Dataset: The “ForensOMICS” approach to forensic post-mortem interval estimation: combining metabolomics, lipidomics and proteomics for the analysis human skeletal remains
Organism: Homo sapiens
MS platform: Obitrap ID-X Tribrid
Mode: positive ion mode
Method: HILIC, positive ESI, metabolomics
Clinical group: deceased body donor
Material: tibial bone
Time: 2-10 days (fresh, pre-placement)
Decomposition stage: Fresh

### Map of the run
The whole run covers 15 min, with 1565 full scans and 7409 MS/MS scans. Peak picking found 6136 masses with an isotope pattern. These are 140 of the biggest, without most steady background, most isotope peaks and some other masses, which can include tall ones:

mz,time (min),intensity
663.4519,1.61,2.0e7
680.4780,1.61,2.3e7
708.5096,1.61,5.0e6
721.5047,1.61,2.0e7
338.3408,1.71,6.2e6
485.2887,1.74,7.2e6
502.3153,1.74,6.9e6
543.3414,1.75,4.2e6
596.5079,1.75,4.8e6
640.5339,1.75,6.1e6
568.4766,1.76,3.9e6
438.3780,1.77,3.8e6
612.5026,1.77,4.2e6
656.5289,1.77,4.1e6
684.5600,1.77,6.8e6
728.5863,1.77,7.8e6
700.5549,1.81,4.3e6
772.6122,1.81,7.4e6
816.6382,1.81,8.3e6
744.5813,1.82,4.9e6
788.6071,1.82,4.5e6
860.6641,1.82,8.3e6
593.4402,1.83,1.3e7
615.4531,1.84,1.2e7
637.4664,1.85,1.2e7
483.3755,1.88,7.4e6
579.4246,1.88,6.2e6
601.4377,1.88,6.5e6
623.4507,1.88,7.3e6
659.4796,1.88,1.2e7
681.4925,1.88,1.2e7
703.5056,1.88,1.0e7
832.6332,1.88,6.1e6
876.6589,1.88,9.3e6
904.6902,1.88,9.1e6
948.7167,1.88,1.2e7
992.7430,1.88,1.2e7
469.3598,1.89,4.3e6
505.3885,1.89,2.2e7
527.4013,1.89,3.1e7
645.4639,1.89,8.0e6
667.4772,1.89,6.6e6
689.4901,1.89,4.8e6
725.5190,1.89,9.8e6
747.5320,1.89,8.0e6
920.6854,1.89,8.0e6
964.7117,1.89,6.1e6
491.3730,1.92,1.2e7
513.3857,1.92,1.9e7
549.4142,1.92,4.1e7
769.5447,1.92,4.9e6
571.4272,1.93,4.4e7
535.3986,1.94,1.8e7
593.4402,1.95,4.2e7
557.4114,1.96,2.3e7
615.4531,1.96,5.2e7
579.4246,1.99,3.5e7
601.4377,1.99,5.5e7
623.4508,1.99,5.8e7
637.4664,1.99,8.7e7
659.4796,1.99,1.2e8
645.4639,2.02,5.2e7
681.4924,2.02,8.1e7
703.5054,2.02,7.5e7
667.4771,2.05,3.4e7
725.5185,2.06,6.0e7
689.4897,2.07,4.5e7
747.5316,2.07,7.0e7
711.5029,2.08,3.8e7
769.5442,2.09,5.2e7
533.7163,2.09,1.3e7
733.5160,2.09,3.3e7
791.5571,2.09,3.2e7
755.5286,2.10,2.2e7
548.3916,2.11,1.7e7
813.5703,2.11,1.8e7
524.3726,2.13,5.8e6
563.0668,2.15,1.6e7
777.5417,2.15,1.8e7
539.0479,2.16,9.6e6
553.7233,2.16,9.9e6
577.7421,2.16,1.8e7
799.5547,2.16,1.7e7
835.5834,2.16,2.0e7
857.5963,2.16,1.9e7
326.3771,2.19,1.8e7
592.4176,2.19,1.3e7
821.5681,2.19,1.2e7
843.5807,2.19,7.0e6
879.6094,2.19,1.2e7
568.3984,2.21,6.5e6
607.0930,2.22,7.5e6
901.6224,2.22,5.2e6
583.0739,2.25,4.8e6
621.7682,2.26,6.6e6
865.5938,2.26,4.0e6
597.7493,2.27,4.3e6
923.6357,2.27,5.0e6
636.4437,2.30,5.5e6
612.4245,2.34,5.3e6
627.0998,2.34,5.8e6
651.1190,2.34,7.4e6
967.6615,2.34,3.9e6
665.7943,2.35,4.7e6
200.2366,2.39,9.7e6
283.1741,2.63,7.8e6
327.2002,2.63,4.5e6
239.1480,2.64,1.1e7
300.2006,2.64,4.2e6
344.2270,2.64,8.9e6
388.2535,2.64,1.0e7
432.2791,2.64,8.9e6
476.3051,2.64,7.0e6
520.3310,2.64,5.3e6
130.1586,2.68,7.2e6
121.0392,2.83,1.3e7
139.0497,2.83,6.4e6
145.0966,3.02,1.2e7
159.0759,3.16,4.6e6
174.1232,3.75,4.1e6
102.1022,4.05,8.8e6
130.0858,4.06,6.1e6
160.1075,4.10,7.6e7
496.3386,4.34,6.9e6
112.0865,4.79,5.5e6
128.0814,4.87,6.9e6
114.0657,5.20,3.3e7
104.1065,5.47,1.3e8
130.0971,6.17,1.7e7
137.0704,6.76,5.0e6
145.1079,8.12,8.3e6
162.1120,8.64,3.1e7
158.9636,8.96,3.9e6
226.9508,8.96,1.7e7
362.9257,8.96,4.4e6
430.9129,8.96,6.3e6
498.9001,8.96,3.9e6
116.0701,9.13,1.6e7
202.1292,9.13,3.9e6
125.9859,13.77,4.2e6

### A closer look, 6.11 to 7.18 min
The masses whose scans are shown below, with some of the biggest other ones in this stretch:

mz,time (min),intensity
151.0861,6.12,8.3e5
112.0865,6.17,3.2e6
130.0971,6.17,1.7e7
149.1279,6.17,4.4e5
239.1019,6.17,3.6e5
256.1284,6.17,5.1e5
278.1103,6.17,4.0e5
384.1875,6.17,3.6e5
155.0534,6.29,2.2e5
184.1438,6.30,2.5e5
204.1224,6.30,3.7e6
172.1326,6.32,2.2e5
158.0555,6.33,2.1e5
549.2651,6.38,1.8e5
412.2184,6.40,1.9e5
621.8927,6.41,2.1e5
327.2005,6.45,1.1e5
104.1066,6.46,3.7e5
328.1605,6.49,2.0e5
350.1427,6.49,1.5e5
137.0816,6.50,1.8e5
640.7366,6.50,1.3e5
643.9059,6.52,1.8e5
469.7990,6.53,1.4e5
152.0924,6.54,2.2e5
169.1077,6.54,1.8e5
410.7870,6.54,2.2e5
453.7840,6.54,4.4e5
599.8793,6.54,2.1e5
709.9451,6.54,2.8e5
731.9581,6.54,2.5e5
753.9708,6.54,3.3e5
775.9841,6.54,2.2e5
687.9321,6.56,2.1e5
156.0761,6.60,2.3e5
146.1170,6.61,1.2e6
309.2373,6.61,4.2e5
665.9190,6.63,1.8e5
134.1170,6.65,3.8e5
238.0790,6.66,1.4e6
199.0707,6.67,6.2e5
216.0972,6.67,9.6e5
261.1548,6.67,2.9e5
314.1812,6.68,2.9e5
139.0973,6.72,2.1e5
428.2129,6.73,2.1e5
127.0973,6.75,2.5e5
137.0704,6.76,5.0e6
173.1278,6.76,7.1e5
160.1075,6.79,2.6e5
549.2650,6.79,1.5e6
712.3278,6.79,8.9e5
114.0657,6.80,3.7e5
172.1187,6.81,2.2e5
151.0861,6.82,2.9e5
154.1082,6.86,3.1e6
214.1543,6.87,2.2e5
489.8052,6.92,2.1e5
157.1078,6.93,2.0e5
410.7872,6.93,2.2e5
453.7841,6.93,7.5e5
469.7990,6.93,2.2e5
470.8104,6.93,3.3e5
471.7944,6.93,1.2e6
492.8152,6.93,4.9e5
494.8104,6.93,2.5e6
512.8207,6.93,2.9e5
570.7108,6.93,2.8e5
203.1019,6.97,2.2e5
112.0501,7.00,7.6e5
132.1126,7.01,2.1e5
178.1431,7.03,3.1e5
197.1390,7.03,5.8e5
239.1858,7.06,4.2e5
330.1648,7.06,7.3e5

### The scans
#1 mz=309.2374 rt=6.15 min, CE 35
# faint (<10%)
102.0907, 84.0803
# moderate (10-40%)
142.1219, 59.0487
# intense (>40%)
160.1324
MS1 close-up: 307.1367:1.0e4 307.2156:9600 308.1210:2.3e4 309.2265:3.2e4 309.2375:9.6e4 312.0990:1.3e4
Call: C14H33N2O5+; most likely C14H32N2O5 as [M+H]+. No structure assigned.
Structure candidates for C14H32N2O5 [M+H]+, most likely first:
- CC(O)CN(CC[N+]([O-])(CC(C)O)CC(C)O)CC(C)O (in silico): 12%
- CC(O)CN(CCN(CC(C)O)CC(O)CO)CC(C)O (in silico): 6%
- none of these: 82%
Peak formulas, by exact mass:
- m/z 59.0487 C3H7O+
- m/z 84.0803 C5H10N+
- m/z 102.0907 C5H12NO+
- m/z 142.1219 C8H16NO+
- m/z 160.1324 C8H18NO2+ (loss of C6H15NO3)

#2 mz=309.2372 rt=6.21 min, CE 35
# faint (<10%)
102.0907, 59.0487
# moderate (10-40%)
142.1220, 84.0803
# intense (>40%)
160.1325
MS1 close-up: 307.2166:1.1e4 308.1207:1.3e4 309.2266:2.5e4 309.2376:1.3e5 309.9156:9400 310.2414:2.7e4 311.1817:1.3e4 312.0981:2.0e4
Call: C14H33N2O5+; most likely C14H32N2O5 as [M+H]+. No structure assigned.
Structure candidates for C14H32N2O5 [M+H]+, most likely first:
- CC(O)CN(CC[N+]([O-])(CC(C)O)CC(C)O)CC(C)O (in silico): 12%
- CC(O)CN(CCN(CC(C)O)CC(O)CO)CC(C)O (in silico): 6%
- none of these: 82%
Peak formulas, by exact mass:
- m/z 59.0487 C3H7O+
- m/z 84.0803 C5H10N+
- m/z 102.0907 C5H12NO+
- m/z 142.1220 C8H16NO+
- m/z 160.1325 C8H18NO2+ (loss of C6H15NO3)

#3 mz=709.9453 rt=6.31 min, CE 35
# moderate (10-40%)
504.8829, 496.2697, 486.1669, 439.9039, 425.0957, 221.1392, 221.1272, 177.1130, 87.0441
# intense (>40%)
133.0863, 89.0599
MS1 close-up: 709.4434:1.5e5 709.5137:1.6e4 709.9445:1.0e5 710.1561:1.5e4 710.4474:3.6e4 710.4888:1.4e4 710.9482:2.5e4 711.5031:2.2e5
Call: Unknown. The spectrum may be mixed.

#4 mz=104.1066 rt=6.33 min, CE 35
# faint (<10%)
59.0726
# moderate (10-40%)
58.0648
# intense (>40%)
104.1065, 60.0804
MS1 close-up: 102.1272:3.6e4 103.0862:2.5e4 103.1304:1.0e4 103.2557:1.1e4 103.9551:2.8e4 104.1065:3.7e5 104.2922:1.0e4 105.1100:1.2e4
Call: [M]+ of C5H14NO; best candidate, uncertain: Choline, C[N+](C)(C)CCO.
Structure candidates for C5H14NO [M]+, most likely first:
- Choline, C[N+](C)(C)CCO: 58%
- none of these: 42%
Peak formulas, by exact mass:
- m/z 58.0648 C3H8N+ (loss of C2H6O)
- m/z 60.0804 C3H10N+ (loss of C2H4O)
- m/z 104.1065 precursor

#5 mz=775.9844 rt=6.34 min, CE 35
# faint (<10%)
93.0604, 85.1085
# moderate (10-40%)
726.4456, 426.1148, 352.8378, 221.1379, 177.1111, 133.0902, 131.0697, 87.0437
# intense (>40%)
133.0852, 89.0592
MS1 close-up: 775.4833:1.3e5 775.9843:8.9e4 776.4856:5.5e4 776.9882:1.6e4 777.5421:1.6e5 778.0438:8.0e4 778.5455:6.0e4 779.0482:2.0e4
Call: Unknown. The spectrum may be mixed.

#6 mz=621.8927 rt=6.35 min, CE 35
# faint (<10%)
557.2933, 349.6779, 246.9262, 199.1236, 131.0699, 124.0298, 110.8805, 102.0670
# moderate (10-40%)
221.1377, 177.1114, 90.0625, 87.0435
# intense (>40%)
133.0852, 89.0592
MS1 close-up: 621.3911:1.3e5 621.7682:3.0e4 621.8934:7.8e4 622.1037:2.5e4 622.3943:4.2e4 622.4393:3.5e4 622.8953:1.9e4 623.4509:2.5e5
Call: Unknown. The spectrum may be mixed.

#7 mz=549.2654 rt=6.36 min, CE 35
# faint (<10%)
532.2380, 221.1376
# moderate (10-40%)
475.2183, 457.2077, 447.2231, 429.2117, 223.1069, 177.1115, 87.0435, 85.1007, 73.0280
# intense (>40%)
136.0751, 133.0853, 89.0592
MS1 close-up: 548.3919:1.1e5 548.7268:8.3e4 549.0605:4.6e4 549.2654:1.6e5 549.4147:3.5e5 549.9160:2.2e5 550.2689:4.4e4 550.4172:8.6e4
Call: Best ion formula, uncertain: C25H37N6O8+. The spectrum may be mixed.
Peak formulas, by exact mass:
- m/z 73.0280 C3H5O2+
- m/z 85.1007 C6H13+
- m/z 87.0435 C4H7O2+
- m/z 89.0592 C4H9O2+
- m/z 133.0853 C6H13O3+
- m/z 136.0751 C8H10NO+
- m/z 177.1115 C8H17O4+
- m/z 223.1069 C11H15N2O3+
- m/z 429.2117 C22H29N4O5+ (loss of C3H8N2O3)
- m/z 457.2077 C23H29N4O6+ (loss of C2H8N2O2)
- m/z 532.2380 C25H34N5O8+ (loss of NH3)

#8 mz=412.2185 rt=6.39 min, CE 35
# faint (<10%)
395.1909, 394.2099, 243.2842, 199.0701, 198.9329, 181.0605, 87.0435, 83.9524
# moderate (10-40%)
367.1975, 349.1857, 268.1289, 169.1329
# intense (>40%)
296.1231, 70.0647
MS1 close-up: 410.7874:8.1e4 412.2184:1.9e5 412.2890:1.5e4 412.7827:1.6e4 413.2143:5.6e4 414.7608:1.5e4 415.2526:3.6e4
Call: Mass differences fit CH3NO to 367.1975.

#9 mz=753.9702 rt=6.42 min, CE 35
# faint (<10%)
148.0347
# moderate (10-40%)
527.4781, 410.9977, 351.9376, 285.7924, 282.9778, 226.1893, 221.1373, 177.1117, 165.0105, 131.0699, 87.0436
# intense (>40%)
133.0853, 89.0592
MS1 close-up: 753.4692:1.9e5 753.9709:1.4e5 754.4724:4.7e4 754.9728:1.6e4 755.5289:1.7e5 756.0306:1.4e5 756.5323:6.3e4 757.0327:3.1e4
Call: No annotation. The spectrum may be mixed.

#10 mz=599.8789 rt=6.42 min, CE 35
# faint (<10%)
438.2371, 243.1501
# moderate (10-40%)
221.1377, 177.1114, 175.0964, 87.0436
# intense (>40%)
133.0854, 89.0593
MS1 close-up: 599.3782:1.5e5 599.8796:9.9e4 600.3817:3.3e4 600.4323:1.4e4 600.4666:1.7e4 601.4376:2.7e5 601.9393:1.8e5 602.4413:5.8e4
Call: No confident match or formula. The spectrum may be mixed.

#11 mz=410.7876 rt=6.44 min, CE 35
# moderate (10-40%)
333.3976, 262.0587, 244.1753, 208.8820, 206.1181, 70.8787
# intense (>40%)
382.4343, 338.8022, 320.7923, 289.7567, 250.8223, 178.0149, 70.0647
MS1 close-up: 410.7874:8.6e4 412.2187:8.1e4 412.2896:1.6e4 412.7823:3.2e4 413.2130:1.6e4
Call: Likely inorganic or metal-containing ion. A better scan would help confirm this.

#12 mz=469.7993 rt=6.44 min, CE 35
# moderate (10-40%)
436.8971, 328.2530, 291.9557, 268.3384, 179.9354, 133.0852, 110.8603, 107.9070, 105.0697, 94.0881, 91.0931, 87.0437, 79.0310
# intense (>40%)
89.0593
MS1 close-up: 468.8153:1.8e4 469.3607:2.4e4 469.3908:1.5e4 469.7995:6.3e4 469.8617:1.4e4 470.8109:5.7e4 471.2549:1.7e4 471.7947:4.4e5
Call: Unknown.

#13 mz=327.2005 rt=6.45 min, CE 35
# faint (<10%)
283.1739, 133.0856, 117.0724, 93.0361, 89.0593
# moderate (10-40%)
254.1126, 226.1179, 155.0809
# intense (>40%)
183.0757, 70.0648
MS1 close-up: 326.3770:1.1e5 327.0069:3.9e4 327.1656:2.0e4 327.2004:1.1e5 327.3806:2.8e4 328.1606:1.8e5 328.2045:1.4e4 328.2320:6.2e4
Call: Formula candidates: C15H27N4O4+ 0.16.

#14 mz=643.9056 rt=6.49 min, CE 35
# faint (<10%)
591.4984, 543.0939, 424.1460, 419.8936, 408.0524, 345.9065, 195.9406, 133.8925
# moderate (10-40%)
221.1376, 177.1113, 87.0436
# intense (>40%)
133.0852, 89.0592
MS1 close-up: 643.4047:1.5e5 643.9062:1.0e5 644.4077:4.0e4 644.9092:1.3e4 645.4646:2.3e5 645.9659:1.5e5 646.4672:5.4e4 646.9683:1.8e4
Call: Not annotated. The spectrum may be mixed.

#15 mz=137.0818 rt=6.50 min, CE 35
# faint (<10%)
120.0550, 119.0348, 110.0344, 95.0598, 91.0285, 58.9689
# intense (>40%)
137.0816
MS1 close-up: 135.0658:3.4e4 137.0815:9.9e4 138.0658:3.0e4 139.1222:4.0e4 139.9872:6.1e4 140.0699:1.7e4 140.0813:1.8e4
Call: C6H9N4+; most likely C6H8N4 as [M+H]+. No structure assigned.
Structure candidates for C6H8N4 [M+H]+, most likely first:
- Pyraxinine, N=C(N)Nc1cccnc1: 8%
- 1,2-dihydropyrazolo[1,5-a]pyrimidin-5-amine, NC1=NC2=CCNN2C=C1: 3%
- none of these: 89%
Peak formulas, by exact mass:
- m/z 91.0285 C5H3N2+ (loss of CH6N2)
- m/z 95.0598 C5H7N2+ (loss of CH2N2)
- m/z 120.0550 C6H6N3+ (loss of NH3)
- m/z 137.0816 precursor

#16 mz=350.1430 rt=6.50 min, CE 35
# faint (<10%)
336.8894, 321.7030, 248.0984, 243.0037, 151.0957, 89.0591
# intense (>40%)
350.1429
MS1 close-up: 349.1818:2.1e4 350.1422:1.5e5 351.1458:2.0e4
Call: C13H21N5NaO5+; most likely C13H21N5O5 as [M+Na]+. No structure assigned. This ion alone may not settle the call.
Peak formulas, by exact mass:
- m/z 89.0591 C4H9O2+
- m/z 151.0957 C6H15O4+ (loss of C7H6N5NaO)
- m/z 350.1429 precursor

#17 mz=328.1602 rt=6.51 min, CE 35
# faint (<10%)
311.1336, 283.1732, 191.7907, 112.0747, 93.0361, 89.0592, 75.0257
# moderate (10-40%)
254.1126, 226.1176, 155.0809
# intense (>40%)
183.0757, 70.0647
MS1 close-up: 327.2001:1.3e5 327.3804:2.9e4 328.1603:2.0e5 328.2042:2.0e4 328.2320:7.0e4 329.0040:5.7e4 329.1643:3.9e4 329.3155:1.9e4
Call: Appears at about the same time as scan 16, and together they fit one molecule, C13H21N5O5, as [M+Na]+ there and [M+H]+ here. The ion is then C13H22N5O5+.
Structure candidates for C13H21N5O5 [M+H]+, most likely first:
- CC(NC(=O)C1CCCN1C(=O)CNC=O)C(=O)NCC(N)=O (in silico): 19%
- none of these: 81%
Peak formulas, by exact mass:
- m/z 70.0647 C4H8N+
- m/z 89.0592 C4H9O2+
- m/z 112.0747 C6H10NO+
- m/z 155.0809 C7H11N2O2+ (loss of C6H11N3O3)
- m/z 183.0757 C8H11N2O3+ (loss of C5H11N3O2)
- m/z 226.1176 C10H16N3O3+ (loss of C3H6N2O2)
- m/z 254.1126 C11H16N3O4+ (loss of C2H6N2O)
- m/z 311.1336 C13H19N4O5+ (loss of NH3)

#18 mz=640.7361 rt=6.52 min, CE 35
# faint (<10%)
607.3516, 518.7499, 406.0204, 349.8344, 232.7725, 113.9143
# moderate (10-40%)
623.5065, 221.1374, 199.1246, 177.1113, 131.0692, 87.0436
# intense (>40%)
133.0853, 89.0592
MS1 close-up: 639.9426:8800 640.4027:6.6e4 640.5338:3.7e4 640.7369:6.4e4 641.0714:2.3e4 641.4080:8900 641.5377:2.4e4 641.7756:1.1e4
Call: Unassigned. The spectrum may be mixed.

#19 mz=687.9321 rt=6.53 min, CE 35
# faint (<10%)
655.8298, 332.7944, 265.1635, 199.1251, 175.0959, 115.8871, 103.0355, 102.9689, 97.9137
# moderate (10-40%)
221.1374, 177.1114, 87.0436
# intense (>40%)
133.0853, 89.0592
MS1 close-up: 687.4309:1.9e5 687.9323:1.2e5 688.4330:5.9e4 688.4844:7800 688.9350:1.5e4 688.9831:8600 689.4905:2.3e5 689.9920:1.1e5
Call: No confident match or formula. The spectrum may be mixed.

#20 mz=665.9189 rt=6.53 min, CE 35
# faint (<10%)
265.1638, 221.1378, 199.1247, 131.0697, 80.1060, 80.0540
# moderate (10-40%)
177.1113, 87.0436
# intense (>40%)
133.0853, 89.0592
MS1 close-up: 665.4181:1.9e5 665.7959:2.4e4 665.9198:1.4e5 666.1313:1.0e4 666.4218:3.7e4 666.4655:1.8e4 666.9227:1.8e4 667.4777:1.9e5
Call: Not annotated. The spectrum may be mixed.

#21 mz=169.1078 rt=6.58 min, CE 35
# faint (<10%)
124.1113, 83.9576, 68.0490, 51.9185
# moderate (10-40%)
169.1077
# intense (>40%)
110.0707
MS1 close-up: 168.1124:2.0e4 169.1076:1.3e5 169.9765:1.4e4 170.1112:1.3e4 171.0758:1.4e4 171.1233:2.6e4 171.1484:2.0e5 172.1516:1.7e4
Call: C7H13N4O+; most likely C7H12N4O as [M+H]+. No structure assigned. A better scan would help confirm this.
Peak formulas, by exact mass:
- m/z 68.0490 C4H6N+ (loss of C3H7N3O)
- m/z 110.0707 C5H8N3+ (loss of C2H5NO)
- m/z 169.1077 precursor

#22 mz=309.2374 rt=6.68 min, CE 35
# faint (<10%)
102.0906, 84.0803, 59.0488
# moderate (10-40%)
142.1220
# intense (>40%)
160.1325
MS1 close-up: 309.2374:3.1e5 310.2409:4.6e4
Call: C14H33N2O5+; most likely C14H32N2O5 as [M+H]+. No structure assigned. Likely class: Organonitrogen compounds.
Structure candidates for C14H32N2O5 [M+H]+, most likely first:
- CC(O)CN(CC[N+]([O-])(CC(C)O)CC(C)O)CC(C)O (in silico): 12%
- CC(O)CN(CCN(CC(C)O)CC(O)CO)CC(C)O (in silico): 6%
- none of these: 82%
Peak formulas, by exact mass:
- m/z 59.0488 C3H7O+
- m/z 84.0803 C5H10N+
- m/z 102.0906 C5H12NO+
- m/z 142.1220 C8H16NO+
- m/z 160.1325 C8H18NO2+ (loss of C6H15NO3)

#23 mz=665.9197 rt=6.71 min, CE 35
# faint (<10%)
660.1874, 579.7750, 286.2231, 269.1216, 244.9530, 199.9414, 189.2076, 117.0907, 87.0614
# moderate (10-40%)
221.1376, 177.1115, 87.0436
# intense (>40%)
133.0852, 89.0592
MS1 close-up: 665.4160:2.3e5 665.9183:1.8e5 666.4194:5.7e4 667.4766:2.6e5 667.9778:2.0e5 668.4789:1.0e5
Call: No confident match or formula. The spectrum may be mixed.

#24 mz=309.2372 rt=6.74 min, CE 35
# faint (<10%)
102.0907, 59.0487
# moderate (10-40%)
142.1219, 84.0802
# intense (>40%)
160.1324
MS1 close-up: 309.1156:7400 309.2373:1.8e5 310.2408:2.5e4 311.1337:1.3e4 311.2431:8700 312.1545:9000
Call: C14H33N2O5+; most likely C14H32N2O5 as [M+H]+. No structure assigned.
Structure candidates for C14H32N2O5 [M+H]+, most likely first:
- CC(O)CN(CC[N+]([O-])(CC(C)O)CC(C)O)CC(C)O (in silico): 12%
- CC(O)CN(CCN(CC(C)O)CC(O)CO)CC(C)O (in silico): 6%
- none of these: 82%
Peak formulas, by exact mass:
- m/z 59.0487 C3H7O+
- m/z 84.0802 C5H10N+
- m/z 102.0907 C5H12NO+
- m/z 142.1219 C8H16NO+
- m/z 160.1324 C8H18NO2+ (loss of C6H15NO3)

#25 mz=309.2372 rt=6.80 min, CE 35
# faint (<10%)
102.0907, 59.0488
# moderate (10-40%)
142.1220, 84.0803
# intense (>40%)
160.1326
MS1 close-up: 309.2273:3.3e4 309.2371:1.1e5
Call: C14H33N2O5+; most likely C14H32N2O5 as [M+H]+. No structure assigned.
Structure candidates for C14H32N2O5 [M+H]+, most likely first:
- CC(O)CN(CC[N+]([O-])(CC(C)O)CC(C)O)CC(C)O (in silico): 12%
- CC(O)CN(CCN(CC(C)O)CC(O)CO)CC(C)O (in silico): 6%
- none of these: 82%
Peak formulas, by exact mass:
- m/z 59.0488 C3H7O+
- m/z 84.0803 C5H10N+
- m/z 102.0907 C5H12NO+
- m/z 142.1220 C8H16NO+
- m/z 160.1326 C8H18NO2+ (loss of C6H15NO3)

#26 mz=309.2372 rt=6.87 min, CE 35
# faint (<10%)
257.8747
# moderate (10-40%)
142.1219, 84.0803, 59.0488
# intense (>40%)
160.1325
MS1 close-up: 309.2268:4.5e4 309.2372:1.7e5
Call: C14H33N2O5+; most likely C14H32N2O5 as [M+H]+. No structure assigned. Likely class: Organonitrogen compounds.
Structure candidates for C14H32N2O5 [M+H]+, most likely first:
- CC(O)CN(CC[N+]([O-])(CC(C)O)CC(C)O)CC(C)O (in silico): 12%
- CC(O)CN(CCN(CC(C)O)CC(O)CO)CC(C)O (in silico): 6%
- none of these: 82%
Peak formulas, by exact mass:
- m/z 59.0488 C3H7O+
- m/z 84.0803 C5H10N+
- m/z 142.1219 C8H16NO+
- m/z 160.1325 C8H18NO2+ (loss of C6H15NO3)

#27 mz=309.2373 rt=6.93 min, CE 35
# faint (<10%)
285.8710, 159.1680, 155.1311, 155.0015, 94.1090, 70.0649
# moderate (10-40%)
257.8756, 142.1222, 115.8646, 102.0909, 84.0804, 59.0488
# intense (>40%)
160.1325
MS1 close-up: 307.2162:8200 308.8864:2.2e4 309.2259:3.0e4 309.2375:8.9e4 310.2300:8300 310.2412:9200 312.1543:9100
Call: C14H33N2O5+; most likely C14H32N2O5 as [M+H]+. No structure assigned.
Structure candidates for C14H32N2O5 [M+H]+, most likely first:
- CC(O)CN(CC[N+]([O-])(CC(C)O)CC(C)O)CC(C)O (in silico): 12%
- CC(O)CN(CCN(CC(C)O)CC(O)CO)CC(C)O (in silico): 6%
- none of these: 82%
Peak formulas, by exact mass:
- m/z 59.0488 C3H7O+
- m/z 70.0649 C4H8N+
- m/z 84.0804 C5H10N+
- m/z 102.0909 C5H12NO+
- m/z 142.1222 C8H16NO+
- m/z 160.1325 C8H18NO2+ (loss of C6H15NO3)

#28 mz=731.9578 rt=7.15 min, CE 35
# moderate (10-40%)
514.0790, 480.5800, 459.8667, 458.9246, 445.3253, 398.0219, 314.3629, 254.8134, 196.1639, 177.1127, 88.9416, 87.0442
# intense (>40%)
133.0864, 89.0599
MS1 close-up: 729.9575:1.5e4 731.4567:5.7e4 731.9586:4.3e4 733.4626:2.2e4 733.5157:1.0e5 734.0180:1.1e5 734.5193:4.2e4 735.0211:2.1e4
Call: No confident match or formula. The spectrum may be mixed.

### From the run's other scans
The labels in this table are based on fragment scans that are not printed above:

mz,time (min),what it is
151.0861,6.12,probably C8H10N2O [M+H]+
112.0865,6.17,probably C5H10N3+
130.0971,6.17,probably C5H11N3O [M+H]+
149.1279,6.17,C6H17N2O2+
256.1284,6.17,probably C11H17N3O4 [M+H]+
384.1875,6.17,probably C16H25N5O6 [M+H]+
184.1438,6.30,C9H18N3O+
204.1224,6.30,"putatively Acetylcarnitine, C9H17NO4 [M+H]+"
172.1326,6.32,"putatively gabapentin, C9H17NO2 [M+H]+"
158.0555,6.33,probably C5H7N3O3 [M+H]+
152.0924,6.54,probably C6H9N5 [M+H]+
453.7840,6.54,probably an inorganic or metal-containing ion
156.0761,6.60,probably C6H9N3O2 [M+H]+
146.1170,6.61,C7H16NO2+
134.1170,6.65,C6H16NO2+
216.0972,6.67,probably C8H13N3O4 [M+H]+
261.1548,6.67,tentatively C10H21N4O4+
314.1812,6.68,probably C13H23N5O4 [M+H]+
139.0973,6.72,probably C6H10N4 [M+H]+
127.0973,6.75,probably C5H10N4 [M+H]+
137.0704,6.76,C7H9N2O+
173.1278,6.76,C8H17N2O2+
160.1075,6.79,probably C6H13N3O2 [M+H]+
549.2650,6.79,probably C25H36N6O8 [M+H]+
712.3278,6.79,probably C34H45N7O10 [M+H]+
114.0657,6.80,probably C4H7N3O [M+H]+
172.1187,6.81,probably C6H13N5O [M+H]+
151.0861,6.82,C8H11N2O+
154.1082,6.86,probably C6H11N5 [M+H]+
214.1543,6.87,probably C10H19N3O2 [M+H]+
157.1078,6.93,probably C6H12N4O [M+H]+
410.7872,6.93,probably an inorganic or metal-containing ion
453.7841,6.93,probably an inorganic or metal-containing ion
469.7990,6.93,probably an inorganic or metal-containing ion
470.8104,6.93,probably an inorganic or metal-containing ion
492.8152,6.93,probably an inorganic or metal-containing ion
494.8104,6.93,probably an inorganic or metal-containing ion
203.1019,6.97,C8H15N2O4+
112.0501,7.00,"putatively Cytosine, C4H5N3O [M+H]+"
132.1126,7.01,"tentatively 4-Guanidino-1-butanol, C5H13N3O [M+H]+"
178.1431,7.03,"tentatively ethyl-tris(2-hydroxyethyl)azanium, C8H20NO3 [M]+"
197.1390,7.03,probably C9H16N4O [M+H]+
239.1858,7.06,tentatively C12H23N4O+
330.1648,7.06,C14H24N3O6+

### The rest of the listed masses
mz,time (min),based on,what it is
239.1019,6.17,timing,probably [M+H-NH3]+ of the molecule that gives 256.1284 (C11H17N3O4)
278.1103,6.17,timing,probably [M+Na]+ of the molecule that gives 256.1284 (C11H17N3O4)
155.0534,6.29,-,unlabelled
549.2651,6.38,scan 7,tentatively C25H37N6O8+ (the spectrum may be mixed)
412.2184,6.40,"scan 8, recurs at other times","unlabelled (perhaps background, or a peak's tail)"
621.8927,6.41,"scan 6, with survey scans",probably an isotope peak of 621.3911
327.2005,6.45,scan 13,unlabelled
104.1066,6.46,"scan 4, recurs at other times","tentatively Choline, C5H14NO [M]+ (perhaps background, or a peak's tail)"
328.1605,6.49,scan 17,probably C13H21N5O5 [M+H]+
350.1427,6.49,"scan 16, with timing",probably [M+Na]+ of the molecule that gives 328.1605 (C13H21N5O5)
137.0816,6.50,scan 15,probably C6H8N4 [M+H]+
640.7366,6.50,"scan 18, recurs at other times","unlabelled (perhaps background, or a peak's tail)"
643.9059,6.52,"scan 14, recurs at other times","unlabelled (perhaps background, or a peak's tail)"
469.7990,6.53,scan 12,unlabelled
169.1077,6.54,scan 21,probably C7H12N4O [M+H]+
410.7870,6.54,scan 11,probably an inorganic or metal-containing ion
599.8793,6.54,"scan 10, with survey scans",probably an isotope peak of 599.3781
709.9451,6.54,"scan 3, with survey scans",probably an isotope peak of 709.4432
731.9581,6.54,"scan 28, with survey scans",probably an isotope peak of 731.4564
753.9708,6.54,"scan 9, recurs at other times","unlabelled (perhaps background, or a peak's tail)"
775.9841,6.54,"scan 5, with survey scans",probably an isotope peak of 775.4824
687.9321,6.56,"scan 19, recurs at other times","unlabelled (perhaps background, or a peak's tail)"
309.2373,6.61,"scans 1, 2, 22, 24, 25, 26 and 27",probably C14H32N2O5 [M+H]+
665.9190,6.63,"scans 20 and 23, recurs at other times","unlabelled (perhaps background, or a peak's tail)"
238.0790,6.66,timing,probably [M+Na]+ of the molecule that gives 216.0972 (C8H13N3O4)
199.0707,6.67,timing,probably [M+H-NH3]+ of the molecule that gives 216.0972 (C8H13N3O4)
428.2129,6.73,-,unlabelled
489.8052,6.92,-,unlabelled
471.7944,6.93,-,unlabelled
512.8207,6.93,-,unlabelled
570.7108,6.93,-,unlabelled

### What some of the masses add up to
- At 6.17 min, 3 masses probably come from one molecule, C11H17N3O4: 256.1284 [M+H]+, 278.1103 [M+Na]+ and 239.1019 [M+H-NH3]+.
- At 6.49 min, 2 masses probably come from one molecule, C13H21N5O5: 328.1605 [M+H]+ and 350.1427 [M+Na]+.
- At 6.67 min, 3 masses probably come from one molecule, C8H13N3O4: 216.0972 [M+H]+, 238.0790 [M+Na]+ and 199.0707 [M+H-NH3]+.